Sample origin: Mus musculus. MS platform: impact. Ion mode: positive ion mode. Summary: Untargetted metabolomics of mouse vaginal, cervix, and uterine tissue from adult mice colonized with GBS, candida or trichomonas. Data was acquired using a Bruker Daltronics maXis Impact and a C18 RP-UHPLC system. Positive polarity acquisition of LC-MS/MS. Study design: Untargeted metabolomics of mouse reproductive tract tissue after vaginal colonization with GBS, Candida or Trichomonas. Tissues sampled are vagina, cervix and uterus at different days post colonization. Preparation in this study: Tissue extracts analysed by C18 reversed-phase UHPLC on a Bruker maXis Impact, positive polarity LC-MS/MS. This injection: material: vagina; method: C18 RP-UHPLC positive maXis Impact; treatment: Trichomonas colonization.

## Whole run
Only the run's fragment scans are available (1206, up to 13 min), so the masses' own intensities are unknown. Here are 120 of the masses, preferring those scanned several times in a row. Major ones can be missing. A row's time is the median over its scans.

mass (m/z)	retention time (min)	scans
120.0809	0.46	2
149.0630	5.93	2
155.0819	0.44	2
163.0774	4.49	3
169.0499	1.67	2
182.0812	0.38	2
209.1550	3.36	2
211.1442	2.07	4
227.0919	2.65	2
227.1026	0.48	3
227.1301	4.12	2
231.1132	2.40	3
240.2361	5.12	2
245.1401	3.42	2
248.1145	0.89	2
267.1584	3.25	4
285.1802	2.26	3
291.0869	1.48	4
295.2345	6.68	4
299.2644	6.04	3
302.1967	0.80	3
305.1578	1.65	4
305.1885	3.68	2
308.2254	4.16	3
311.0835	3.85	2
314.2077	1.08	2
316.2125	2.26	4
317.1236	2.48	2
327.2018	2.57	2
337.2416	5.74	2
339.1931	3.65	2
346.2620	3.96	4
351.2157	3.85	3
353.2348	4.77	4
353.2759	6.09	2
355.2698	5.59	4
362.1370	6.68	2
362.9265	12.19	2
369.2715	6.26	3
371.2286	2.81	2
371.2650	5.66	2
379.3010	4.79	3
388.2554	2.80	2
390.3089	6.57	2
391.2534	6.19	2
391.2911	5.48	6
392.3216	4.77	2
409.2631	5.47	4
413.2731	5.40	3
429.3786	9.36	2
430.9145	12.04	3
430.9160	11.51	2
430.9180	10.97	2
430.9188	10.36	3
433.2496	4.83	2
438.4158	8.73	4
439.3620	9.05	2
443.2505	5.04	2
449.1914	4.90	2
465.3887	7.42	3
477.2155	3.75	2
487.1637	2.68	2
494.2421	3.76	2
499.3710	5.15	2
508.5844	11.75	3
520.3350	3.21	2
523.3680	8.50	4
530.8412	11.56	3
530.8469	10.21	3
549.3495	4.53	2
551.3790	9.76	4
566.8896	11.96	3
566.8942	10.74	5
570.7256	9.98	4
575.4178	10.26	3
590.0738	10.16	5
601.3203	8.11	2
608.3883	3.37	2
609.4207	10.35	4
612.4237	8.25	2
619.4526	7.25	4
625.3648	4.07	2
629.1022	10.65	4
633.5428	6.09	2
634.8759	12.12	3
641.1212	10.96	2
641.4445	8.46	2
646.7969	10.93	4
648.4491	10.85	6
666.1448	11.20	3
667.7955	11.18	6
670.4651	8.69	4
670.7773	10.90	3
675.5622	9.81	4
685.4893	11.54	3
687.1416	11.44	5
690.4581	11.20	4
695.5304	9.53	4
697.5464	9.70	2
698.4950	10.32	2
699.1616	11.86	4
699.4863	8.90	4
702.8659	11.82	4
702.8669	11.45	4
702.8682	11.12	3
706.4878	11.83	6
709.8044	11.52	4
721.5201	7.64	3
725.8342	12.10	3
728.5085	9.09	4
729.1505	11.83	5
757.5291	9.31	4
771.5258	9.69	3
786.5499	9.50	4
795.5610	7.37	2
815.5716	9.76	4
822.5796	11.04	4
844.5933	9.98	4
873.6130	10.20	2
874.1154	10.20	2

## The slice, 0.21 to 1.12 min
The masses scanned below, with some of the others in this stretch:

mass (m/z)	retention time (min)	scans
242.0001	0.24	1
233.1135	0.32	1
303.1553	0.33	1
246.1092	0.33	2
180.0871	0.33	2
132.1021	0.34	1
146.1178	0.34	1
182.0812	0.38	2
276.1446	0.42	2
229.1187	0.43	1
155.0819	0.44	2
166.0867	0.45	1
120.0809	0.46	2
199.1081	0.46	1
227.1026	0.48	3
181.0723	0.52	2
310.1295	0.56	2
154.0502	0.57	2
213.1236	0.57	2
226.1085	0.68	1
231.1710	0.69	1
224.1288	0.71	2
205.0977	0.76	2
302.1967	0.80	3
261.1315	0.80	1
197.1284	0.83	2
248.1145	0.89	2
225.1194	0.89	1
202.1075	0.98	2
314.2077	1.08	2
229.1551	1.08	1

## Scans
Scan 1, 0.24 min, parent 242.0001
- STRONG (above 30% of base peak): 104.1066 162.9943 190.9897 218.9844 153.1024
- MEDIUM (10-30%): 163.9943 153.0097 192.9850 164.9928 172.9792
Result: Unknown.

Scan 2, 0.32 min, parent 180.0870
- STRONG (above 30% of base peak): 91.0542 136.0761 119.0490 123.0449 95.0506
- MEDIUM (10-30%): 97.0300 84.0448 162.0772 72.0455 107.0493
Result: C6H14NO5+; most likely C6H13NO5 as [M+H]+. No structure assigned. Much of the strong signal is not assigned to this ion.

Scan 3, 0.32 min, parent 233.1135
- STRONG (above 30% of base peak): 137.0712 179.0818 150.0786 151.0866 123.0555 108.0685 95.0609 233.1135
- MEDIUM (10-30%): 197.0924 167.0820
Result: C9H17N2O5+; most likely C9H16N2O5 as [M+H]+. No structure assigned.
Peaks: 95.0609 = C5H7N2+; 108.0685 = C6H8N2+•; 123.0555 = C6H7N2O+; 137.0712 = C7H9N2O+; 150.0786 = C8H10N2O+•; 151.0866 = C8H11N2O+; 167.0820 = C8H11N2O2+; 179.0818 = C9H11N2O2+ (3 H2O lost); 197.0924 = C9H13N2O3+ (2 H2O lost); 233.1135 = C9H17N2O5+ (precursor)
Possible structures for C9H16N2O5 [M+H]+ (probability): 0.45 CC(O)c1ncc(C(O)C(O)C(O)CO)[nH]1; 0.55 none of these

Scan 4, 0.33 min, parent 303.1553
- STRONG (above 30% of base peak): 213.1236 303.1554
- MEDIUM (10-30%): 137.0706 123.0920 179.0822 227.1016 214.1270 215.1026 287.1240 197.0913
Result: C13H23N2O6+; most likely C13H22N2O6 as [M+H]+. No structure assigned.
Peaks: 123.0920 = C7H11N2+; 137.0706 = C7H9N2O+; 213.1236 = C10H17N2O3+ (C3H6O3 lost); 215.1026 = C9H15N2O4+ (C4H8O2 lost); 287.1240 = C12H19N2O6+ (CH4 lost); 303.1554 = C13H23N2O6+ (precursor)
Possible structures for C13H22N2O6 [M+H]+ (probability): 0.05 CC(c1cnc(CC(O)C(O)CO)cn1)C(O)C(O)CO; 0.03 Palythinol, COC1=C(NC(C)CO)CC(O)(CO)CC1=NCC(=O)O; 0.03 COC1=C(NCC(C)O)CC(O)(CO)CC1=NCC(=O)O; 0.89 none of these

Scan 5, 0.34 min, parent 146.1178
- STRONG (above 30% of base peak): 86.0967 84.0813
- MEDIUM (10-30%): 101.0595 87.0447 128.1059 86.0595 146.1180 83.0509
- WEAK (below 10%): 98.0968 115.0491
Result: Ion formula C7H16NO2+; adduct and structure open.
Peaks: 84.0813 = C5H10N+ (C2H6O2 lost); 86.0595 = C4H8NO+ (C3H8O lost); 86.0967 = C5H12N+ (C2H4O2 lost); 87.0447 = C4H7O2+ (C3H9N lost); 98.0968 = C6H12N+ (CH4O2 lost); 101.0595 = C5H9O2+ (C2H7N lost); 146.1180 = C7H16NO2+ (precursor)

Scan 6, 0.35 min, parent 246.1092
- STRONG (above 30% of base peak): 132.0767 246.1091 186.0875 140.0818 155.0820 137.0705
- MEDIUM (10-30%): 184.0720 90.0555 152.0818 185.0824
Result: Ion formula C9H16N3O5+; adduct and structure open.
Peaks: 90.0555 = C3H8NO2+; 132.0767 = C4H10N3O2+; 137.0705 = C7H9N2O+; 140.0818 = C6H10N3O+; 152.0818 = C7H10N3O+ (C2H6O4 lost); 155.0820 = C7H11N2O2+ (C2H5NO3 lost); 186.0875 = C7H12N3O3+ (C2H4O2 lost); 246.1091 = C9H16N3O5+ (precursor)

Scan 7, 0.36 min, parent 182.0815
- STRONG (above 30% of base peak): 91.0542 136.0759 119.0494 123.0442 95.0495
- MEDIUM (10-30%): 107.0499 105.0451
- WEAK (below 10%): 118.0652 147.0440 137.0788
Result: C9H11NO3, [M+H]+: Tyrosine or an isomer (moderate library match). NC(Cc1ccc(O)cc1)C(=O)O.
Peaks: 91.0542 = C7H7+ (C2H5NO3 lost); 95.0495 = C6H7O+ (C3H5NO2 lost); 107.0499 = C7H7O+ (C2H5NO2 lost); 118.0652 = C8H8N+ (CH2O2 + H2O lost); 119.0494 = C8H7O+ (CH5NO2 lost); 123.0442 = C7H7O2+ (C2H5NO lost); 136.0759 = C8H10NO+ (CH2O2 lost); 147.0440 = C9H7O2+ (H2O + NH3 lost)

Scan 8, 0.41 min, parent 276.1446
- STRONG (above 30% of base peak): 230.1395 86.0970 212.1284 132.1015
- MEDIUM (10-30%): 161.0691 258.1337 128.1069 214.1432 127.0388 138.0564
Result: Ion formula C12H22NO6+; adduct and structure open.
Peaks: 86.0970 = C5H12N+; 127.0388 = C6H7O3+; 128.1069 = C7H14NO+; 132.1015 = C6H14NO2+; 212.1284 = C11H18NO3+ (CH2O2 + H2O lost); 214.1432 = C11H20NO3+ (CH2O3 lost); 230.1395 = C11H20NO4+ (CH2O2 lost); 258.1337 = C12H20NO5+ (H2O lost)

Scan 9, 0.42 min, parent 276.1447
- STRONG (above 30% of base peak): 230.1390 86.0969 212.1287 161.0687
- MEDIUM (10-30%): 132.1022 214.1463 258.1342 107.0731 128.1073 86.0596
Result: Ion formula C12H22NO6+; adduct and structure open.
Peaks: 86.0596 = C4H8NO+; 86.0969 = C5H12N+; 107.0731 = C7H9N+•; 128.1073 = C7H14NO+; 132.1022 = C6H14NO2+; 212.1287 = C11H18NO3+ (CH2O2 + H2O lost); 230.1390 = C11H20NO4+ (CH2O2 lost); 258.1342 = C12H20NO5+ (H2O lost)

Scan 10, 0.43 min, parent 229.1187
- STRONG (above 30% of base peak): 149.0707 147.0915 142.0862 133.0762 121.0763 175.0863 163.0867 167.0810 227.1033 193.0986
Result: C10H17N2O4+; most likely C10H16N2O4 as [M+H]+. No structure assigned.
Peaks: 121.0763 = C7H9N2+; 133.0762 = C8H9N2+; 142.0862 = C7H12NO2+ (C3H5NO2 lost); 147.0915 = C9H11N2+; 149.0707 = C8H9N2O+; 163.0867 = C9H11N2O+; 167.0810 = C8H11N2O2+ (C2H6O2 lost); 175.0863 = C10H11N2O+ (3 H2O lost)

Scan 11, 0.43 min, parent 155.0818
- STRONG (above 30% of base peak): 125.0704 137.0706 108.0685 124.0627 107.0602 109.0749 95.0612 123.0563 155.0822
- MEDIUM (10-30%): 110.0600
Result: C7H11N2O2+; most likely C7H10N2O2 as [M+H]+. No structure assigned.
Peaks: 95.0612 = C5H7N2+ (C2H4O2 lost); 107.0602 = C6H7N2+ (CH4O2 lost); 108.0685 = C6H8N2+•; 110.0600 = C6H8NO+ (CH3NO lost); 123.0563 = C6H7N2O+ (CH4O lost); 124.0627 = C6H8N2O+•; 125.0704 = C6H9N2O+ (CH2O lost); 137.0706 = C7H9N2O+ (H2O lost); 155.0822 = C7H11N2O2+ (precursor)

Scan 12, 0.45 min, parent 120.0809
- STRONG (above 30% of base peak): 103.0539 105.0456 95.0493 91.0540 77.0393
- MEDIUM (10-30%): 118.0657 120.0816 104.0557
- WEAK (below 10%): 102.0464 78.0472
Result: Ion formula C8H10N+; adduct and structure open. May be an in-source fragment.
Peaks: 77.0393 = C6H5+ (C2H5N lost); 91.0540 = C7H7+ (CH3N lost); 103.0539 = C8H7+ (NH3 lost); 120.0816 = C8H10N+ (precursor)

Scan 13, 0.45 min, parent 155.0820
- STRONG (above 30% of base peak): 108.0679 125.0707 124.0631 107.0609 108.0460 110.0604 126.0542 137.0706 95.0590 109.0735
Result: C7H11N2O2+; most likely C7H10N2O2 as [M+H]+. No structure assigned.
Peaks: 107.0609 = C6H7N2+ (CH4O2 lost); 108.0679 = C6H8N2+•; 110.0604 = C6H8NO+ (CH3NO lost); 124.0631 = C6H8N2O+•; 125.0707 = C6H9N2O+ (CH2O lost); 126.0542 = C6H8NO2+ (CH3N lost); 137.0706 = C7H9N2O+ (H2O lost)

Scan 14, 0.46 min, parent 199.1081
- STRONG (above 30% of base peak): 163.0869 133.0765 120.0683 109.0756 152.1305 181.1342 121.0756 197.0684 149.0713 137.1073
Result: C9H15N2O3+; most likely C9H14N2O3 as [M+H]+. No structure assigned.
Peaks: 109.0756 = C6H9N2+ (C3H6O3 lost); 120.0683 = C7H8N2+•; 121.0756 = C7H9N2+ (C2H6O3 lost); 133.0765 = C8H9N2+; 137.1073 = C8H13N2+ (CH2O3 lost); 149.0713 = C8H9N2O+; 163.0869 = C9H11N2O+ (2 H2O lost)
Possible structures for C9H14N2O3 [M+H]+ (probability): 0.18 2-Methyl-3-(2',3',4'-trihydroxybutyl)pyrazine, Cc1nccnc1CC(O)C(O)CO; 0.82 none of these

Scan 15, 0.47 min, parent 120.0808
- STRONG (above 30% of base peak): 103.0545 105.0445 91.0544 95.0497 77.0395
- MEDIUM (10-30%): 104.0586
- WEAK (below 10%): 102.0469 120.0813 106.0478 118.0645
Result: Ion formula C8H10N+; adduct and structure open. May be an in-source fragment.
Peaks: 77.0395 = C6H5+ (C2H5N lost); 91.0544 = C7H7+ (CH3N lost); 103.0545 = C8H7+ (NH3 lost); 120.0813 = C8H10N+ (precursor)

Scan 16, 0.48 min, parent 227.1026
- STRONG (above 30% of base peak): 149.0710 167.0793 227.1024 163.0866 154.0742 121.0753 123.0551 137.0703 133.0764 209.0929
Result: Best ion formula, uncertain: C10H15N2O4+.
Peaks: 121.0753 = C7H9N2+; 123.0551 = C6H7N2O+; 133.0764 = C8H9N2+ (C2H6O4 lost); 137.0703 = C7H9N2O+ (C3H6O3 lost); 149.0710 = C8H9N2O+ (C2H6O3 lost); 154.0742 = C7H10N2O2+•; 163.0866 = C9H11N2O+ (CH2O2 + H2O lost); 209.0929 = C10H13N2O3+ (H2O lost); 227.1024 = C10H15N2O4+ (precursor)

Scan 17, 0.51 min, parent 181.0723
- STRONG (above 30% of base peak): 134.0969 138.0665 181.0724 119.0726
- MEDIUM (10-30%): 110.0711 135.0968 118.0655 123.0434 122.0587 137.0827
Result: Ion formula C7H9N4O2+; adduct and structure open.

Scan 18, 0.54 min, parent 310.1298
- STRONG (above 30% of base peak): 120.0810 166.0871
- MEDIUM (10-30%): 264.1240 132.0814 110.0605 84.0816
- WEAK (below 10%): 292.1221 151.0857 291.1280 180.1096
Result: Ion formula C15H20NO6+; adduct and structure open. Class: Carboxylic acids and derivatives.
Peaks: 84.0816 = C5H10N+; 110.0605 = C6H8NO+; 120.0810 = C8H10N+; 132.0814 = C9H10N+; 166.0871 = C9H12NO2+; 264.1240 = C14H18NO4+ (CH2O2 lost)

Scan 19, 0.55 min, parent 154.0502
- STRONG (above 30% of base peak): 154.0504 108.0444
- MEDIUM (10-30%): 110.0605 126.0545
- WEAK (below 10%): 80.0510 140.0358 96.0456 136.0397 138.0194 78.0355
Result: C7H8NO3+; most likely C7H7NO3 as [M+H]+. No structure assigned.
Peaks: 108.0444 = C6H6NO+ (CH2O2 lost); 110.0605 = C6H8NO+ (CO2 lost); 126.0545 = C6H8NO2+ (CO lost); 136.0397 = C7H6NO2+ (H2O lost); 138.0194 = C6H4NO3+ (CH4 lost); 154.0504 = C7H8NO3+ (precursor)
Possible structures for C7H7NO3 [M+H]+ (probability): 0.18 1-Methyl-6-oxo-1,6-dihydropyridine-3-carboxylic acid, Cn1cc(C(=O)O)ccc1=O; 0.82 none of these

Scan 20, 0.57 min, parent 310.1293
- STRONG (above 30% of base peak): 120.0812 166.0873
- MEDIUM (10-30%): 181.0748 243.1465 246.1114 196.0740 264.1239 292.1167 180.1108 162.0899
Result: Best ion formula, uncertain: C15H20NO6+. Class: Carboxylic acids and derivatives.
Peaks: 120.0812 = C8H10N+; 166.0873 = C9H12NO2+; 196.0740 = C10H12O4+•; 264.1239 = C14H18NO4+ (CH2O2 lost)

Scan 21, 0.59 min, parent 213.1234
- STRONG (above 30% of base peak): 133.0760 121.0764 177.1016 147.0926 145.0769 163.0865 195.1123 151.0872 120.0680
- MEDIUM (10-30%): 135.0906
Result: Best ion formula, uncertain: C10H17N2O3+.
Peaks: 120.0680 = C7H8N2+•; 121.0764 = C7H9N2+ (C3H8O3 lost); 133.0760 = C8H9N2+; 145.0769 = C9H9N2+; 147.0926 = C9H11N2+; 151.0872 = C8H11N2O+ (C2H6O2 lost); 163.0865 = C9H11N2O+; 177.1016 = C10H13N2O+ (2 H2O lost); 195.1123 = C10H15N2O2+ (H2O lost)
Possible structures for C10H16N2O3 [M+H]+ (probability): 0.10 OCCc1cnc(CCO)c(CCO)n1 (in silico); 0.90 none of these

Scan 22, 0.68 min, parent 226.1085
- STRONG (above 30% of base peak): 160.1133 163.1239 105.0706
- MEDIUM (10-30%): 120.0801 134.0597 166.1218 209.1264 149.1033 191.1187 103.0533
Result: Low-mass fragments fit 163.1239 C10H15N2+, 105.0706 C8H9+.

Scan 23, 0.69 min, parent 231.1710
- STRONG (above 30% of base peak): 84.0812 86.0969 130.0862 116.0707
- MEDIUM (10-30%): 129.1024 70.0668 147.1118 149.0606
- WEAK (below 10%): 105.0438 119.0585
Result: C11H23N2O3+; most likely C11H22N2O3 as [M+H]+. No structure assigned.
Peaks: 84.0812 = C5H10N+; 86.0969 = C5H12N+; 116.0707 = C5H10NO2+; 129.1024 = C6H13N2O+; 130.0862 = C6H12NO2+
Possible structures for C11H22N2O3 [M+H]+ (probability): 0.19 6-amino-2-(2-methylbutanoylamino)hexanoic acid, CCC(C)C(=O)NC(CCCCN)C(=O)O; 0.06 6-amino-2-(3-methylbutanoylamino)hexanoic acid, CC(C)CC(=O)NC(CCCCN)C(=O)O; 0.75 none of these

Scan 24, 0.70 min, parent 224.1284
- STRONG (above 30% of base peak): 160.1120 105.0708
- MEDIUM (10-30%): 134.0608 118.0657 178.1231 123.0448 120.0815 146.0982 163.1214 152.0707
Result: Ion formula C12H18NO3+; adduct and structure open.
Peaks: 105.0708 = C8H9+; 118.0657 = C8H8N+; 120.0815 = C8H10N+; 123.0448 = C7H7O2+; 134.0608 = C8H8NO+ (C4H10O2 lost); 152.0707 = C8H10NO2+ (C4H8O lost); 160.1120 = C11H14N+ (CH2O2 + H2O lost); 178.1231 = C11H16NO+ (CH2O2 lost)

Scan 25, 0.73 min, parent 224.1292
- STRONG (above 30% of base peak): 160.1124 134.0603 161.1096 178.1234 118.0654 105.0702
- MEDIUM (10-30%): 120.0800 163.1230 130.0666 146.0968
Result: Ion formula C12H18NO3+; adduct and structure open. Class: Carboxylic acids and derivatives.
Peaks: 105.0702 = C8H9+; 118.0654 = C8H8N+; 120.0800 = C8H10N+; 134.0603 = C8H8NO+ (C4H10O2 lost); 146.0968 = C10H12N+ (C2H6O3 lost); 160.1124 = C11H14N+ (CH2O2 + H2O lost); 178.1234 = C11H16NO+ (CH2O2 lost)

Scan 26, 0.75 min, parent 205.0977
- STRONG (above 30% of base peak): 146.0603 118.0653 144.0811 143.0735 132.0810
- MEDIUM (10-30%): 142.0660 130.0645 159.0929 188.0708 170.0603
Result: [M+H]+ of Tryptophan (C11H12N2O2); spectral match. NC(Cc1c[nH]c2ccccc12)C(=O)O Regioisomers cannot be ruled out by MS2.
Peaks: 118.0653 = C8H8N+ from *c1c[nH]c2ccccc12; 130.0645 = C9H8N+ indolylmethyl (quinolinium); 132.0810 = C9H10N+ from *Cc1c[nH]c2ccccc12; 142.0660 = C10H8N+ (CH5NO2 lost); 143.0735 = C10H9N+•; 144.0811 = C10H10N+ (CH3NO2 lost); 146.0603 = C9H8NO+ (C2H5NO lost); 159.0929 = C10H11N2+ tryptophan immonium; 170.0603 = C11H8NO+ (H2O + NH3 lost); 188.0708 = C11H10NO2+ (NH3 lost)

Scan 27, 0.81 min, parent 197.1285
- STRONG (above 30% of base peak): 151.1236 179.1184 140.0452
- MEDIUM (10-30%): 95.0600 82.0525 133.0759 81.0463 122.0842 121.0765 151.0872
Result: C10H17N2O2+; most likely C10H16N2O2 as [M+H]+. No structure assigned.
Peaks: 95.0600 = C5H7N2+; 121.0765 = C7H9N2+ (C3H8O2 lost); 122.0842 = C7H10N2+•; 133.0759 = C8H9N2+; 151.0872 = C8H11N2O+ (C2H6O lost); 151.1236 = C9H15N2+ (CH2O2 lost); 179.1184 = C10H15N2O+ (H2O lost)

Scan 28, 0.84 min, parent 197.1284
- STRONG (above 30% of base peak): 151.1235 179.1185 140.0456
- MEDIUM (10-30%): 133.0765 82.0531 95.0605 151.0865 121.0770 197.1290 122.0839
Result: C10H17N2O2+; most likely C10H16N2O2 as [M+H]+. No structure assigned.
Peaks: 95.0605 = C5H7N2+; 121.0770 = C7H9N2+ (C3H8O2 lost); 122.0839 = C7H10N2+•; 133.0765 = C8H9N2+; 151.0865 = C8H11N2O+ (C2H6O lost); 151.1235 = C9H15N2+ (CH2O2 lost); 179.1185 = C10H15N2O+ (H2O lost); 197.1290 = C10H17N2O2+ (precursor)

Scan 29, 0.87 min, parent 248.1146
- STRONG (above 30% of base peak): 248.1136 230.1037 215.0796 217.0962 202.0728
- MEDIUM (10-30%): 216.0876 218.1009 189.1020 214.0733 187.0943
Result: C11H14N5O2+; most likely C11H13N5O2 as [M+H]+. No structure assigned.
Peaks: 202.0728 = C9H8N5O+ (C2H6O lost); 214.0733 = C10H8N5O+; 215.0796 = C10H9N5O+•; 216.0876 = C10H10N5O+ (CH4O lost); 217.0962 = C10H11N5O+•; 230.1037 = C11H12N5O+ (H2O lost); 248.1136 = C11H14N5O2+ (precursor)
Possible structures for C11H13N5O2 [M+H]+ (probability): 0.17 CC(CO)c1cn2c3nc[nH]c3c(=O)n(C)c2n1 (in silico); 0.83 none of these

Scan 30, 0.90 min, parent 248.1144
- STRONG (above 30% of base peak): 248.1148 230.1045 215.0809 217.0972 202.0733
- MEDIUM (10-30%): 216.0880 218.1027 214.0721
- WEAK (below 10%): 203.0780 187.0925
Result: C11H14N5O2+; most likely C11H13N5O2 as [M+H]+. No structure assigned.
Peaks: 202.0733 = C9H8N5O+ (C2H6O lost); 214.0721 = C10H8N5O+; 215.0809 = C10H9N5O+•; 216.0880 = C10H10N5O+ (CH4O lost); 217.0972 = C10H11N5O+•; 230.1045 = C11H12N5O+ (H2O lost); 248.1148 = C11H14N5O2+ (precursor)
Possible structures for C11H13N5O2 [M+H]+ (probability): 0.17 CC(CO)c1cn2c3nc[nH]c3c(=O)n(C)c2n1 (in silico); 0.83 none of these

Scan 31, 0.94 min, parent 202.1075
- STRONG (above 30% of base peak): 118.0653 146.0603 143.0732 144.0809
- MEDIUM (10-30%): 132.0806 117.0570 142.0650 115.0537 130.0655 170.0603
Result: No annotation.

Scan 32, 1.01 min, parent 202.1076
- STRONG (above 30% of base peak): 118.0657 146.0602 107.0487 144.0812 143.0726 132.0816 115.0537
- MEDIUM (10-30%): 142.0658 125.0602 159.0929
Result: Best ion formula, uncertain: C9H16NO4+. May be an in-source fragment.

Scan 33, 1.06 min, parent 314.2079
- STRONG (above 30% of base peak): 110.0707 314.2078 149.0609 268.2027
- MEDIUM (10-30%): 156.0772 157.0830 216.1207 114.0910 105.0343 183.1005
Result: Best ion formula, uncertain: C15H28N3O4+.
Peaks: 105.0343 = C7H5O+; 110.0707 = C5H8N3+; 114.0910 = C6H12NO+; 149.0609 = C9H9O2+; 156.0772 = C6H10N3O2+; 183.1005 = C8H13N3O2+•; 268.2027 = C14H26N3O2+ (CH2O2 lost); 314.2078 = C15H28N3O4+ (precursor)

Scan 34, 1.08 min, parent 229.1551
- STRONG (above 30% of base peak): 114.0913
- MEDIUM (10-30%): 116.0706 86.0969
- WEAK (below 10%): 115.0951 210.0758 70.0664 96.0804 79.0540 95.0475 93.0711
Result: C11H21N2O3+; most likely C11H20N2O3 as [M+H]+. No structure assigned.
Peaks: 79.0540 = C6H7+; 86.0969 = C5H12N+; 96.0804 = C6H10N+; 114.0913 = C6H12NO+; 116.0706 = C5H10NO2+

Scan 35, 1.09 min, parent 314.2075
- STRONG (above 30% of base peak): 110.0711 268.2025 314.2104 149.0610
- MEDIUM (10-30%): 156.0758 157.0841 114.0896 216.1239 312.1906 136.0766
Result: Neutral losses: CH2O2 to 268.2025. Low-mass fragments fit 136.0766 C8H10NO+, 110.0711 C5H8N3+. Often a marker: 110.0711 (histidine immonium); isomers are possible.

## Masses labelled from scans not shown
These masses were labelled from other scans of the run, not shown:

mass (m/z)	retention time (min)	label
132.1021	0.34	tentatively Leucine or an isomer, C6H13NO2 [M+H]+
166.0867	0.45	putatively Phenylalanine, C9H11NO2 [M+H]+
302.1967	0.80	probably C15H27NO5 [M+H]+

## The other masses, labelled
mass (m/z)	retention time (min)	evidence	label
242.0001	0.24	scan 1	unassigned
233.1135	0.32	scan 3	probably C9H16N2O5 [M+H]+
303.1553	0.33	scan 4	probably C13H22N2O6 [M+H]+
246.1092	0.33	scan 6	C9H16N3O5+
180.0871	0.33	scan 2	probably C6H13NO5 [M+H]+ (the spectrum may be mixed)
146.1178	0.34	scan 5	C7H16NO2+
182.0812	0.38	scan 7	tentatively Tyrosine or an isomer, C9H11NO3 [M+H]+
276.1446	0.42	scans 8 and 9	C12H22NO6+
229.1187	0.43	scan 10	probably C10H16N2O4 [M+H]+
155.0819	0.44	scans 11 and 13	probably C7H10N2O2 [M+H]+
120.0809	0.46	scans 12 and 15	C8H10N+
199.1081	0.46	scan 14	probably C9H14N2O3 [M+H]+
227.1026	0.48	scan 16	tentatively C10H15N2O4+
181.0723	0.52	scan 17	probably C7H9N4O2+
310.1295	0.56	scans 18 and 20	C15H20NO6+
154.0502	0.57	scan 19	probably C7H7NO3 [M+H]+
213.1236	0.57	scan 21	tentatively C10H17N2O3+
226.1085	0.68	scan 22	unassigned
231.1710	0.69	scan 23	probably C11H22N2O3 [M+H]+
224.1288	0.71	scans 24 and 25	C12H18NO3+
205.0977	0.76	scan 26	putatively Tryptophan, C11H12N2O2 [M+H]+
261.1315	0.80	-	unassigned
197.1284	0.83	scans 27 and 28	probably C10H16N2O2 [M+H]+
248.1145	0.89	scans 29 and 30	probably C11H13N5O2 [M+H]+
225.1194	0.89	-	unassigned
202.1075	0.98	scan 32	tentatively C9H16NO4+
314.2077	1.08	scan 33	tentatively C15H28N3O4+
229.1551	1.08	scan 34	probably C11H20N2O3 [M+H]+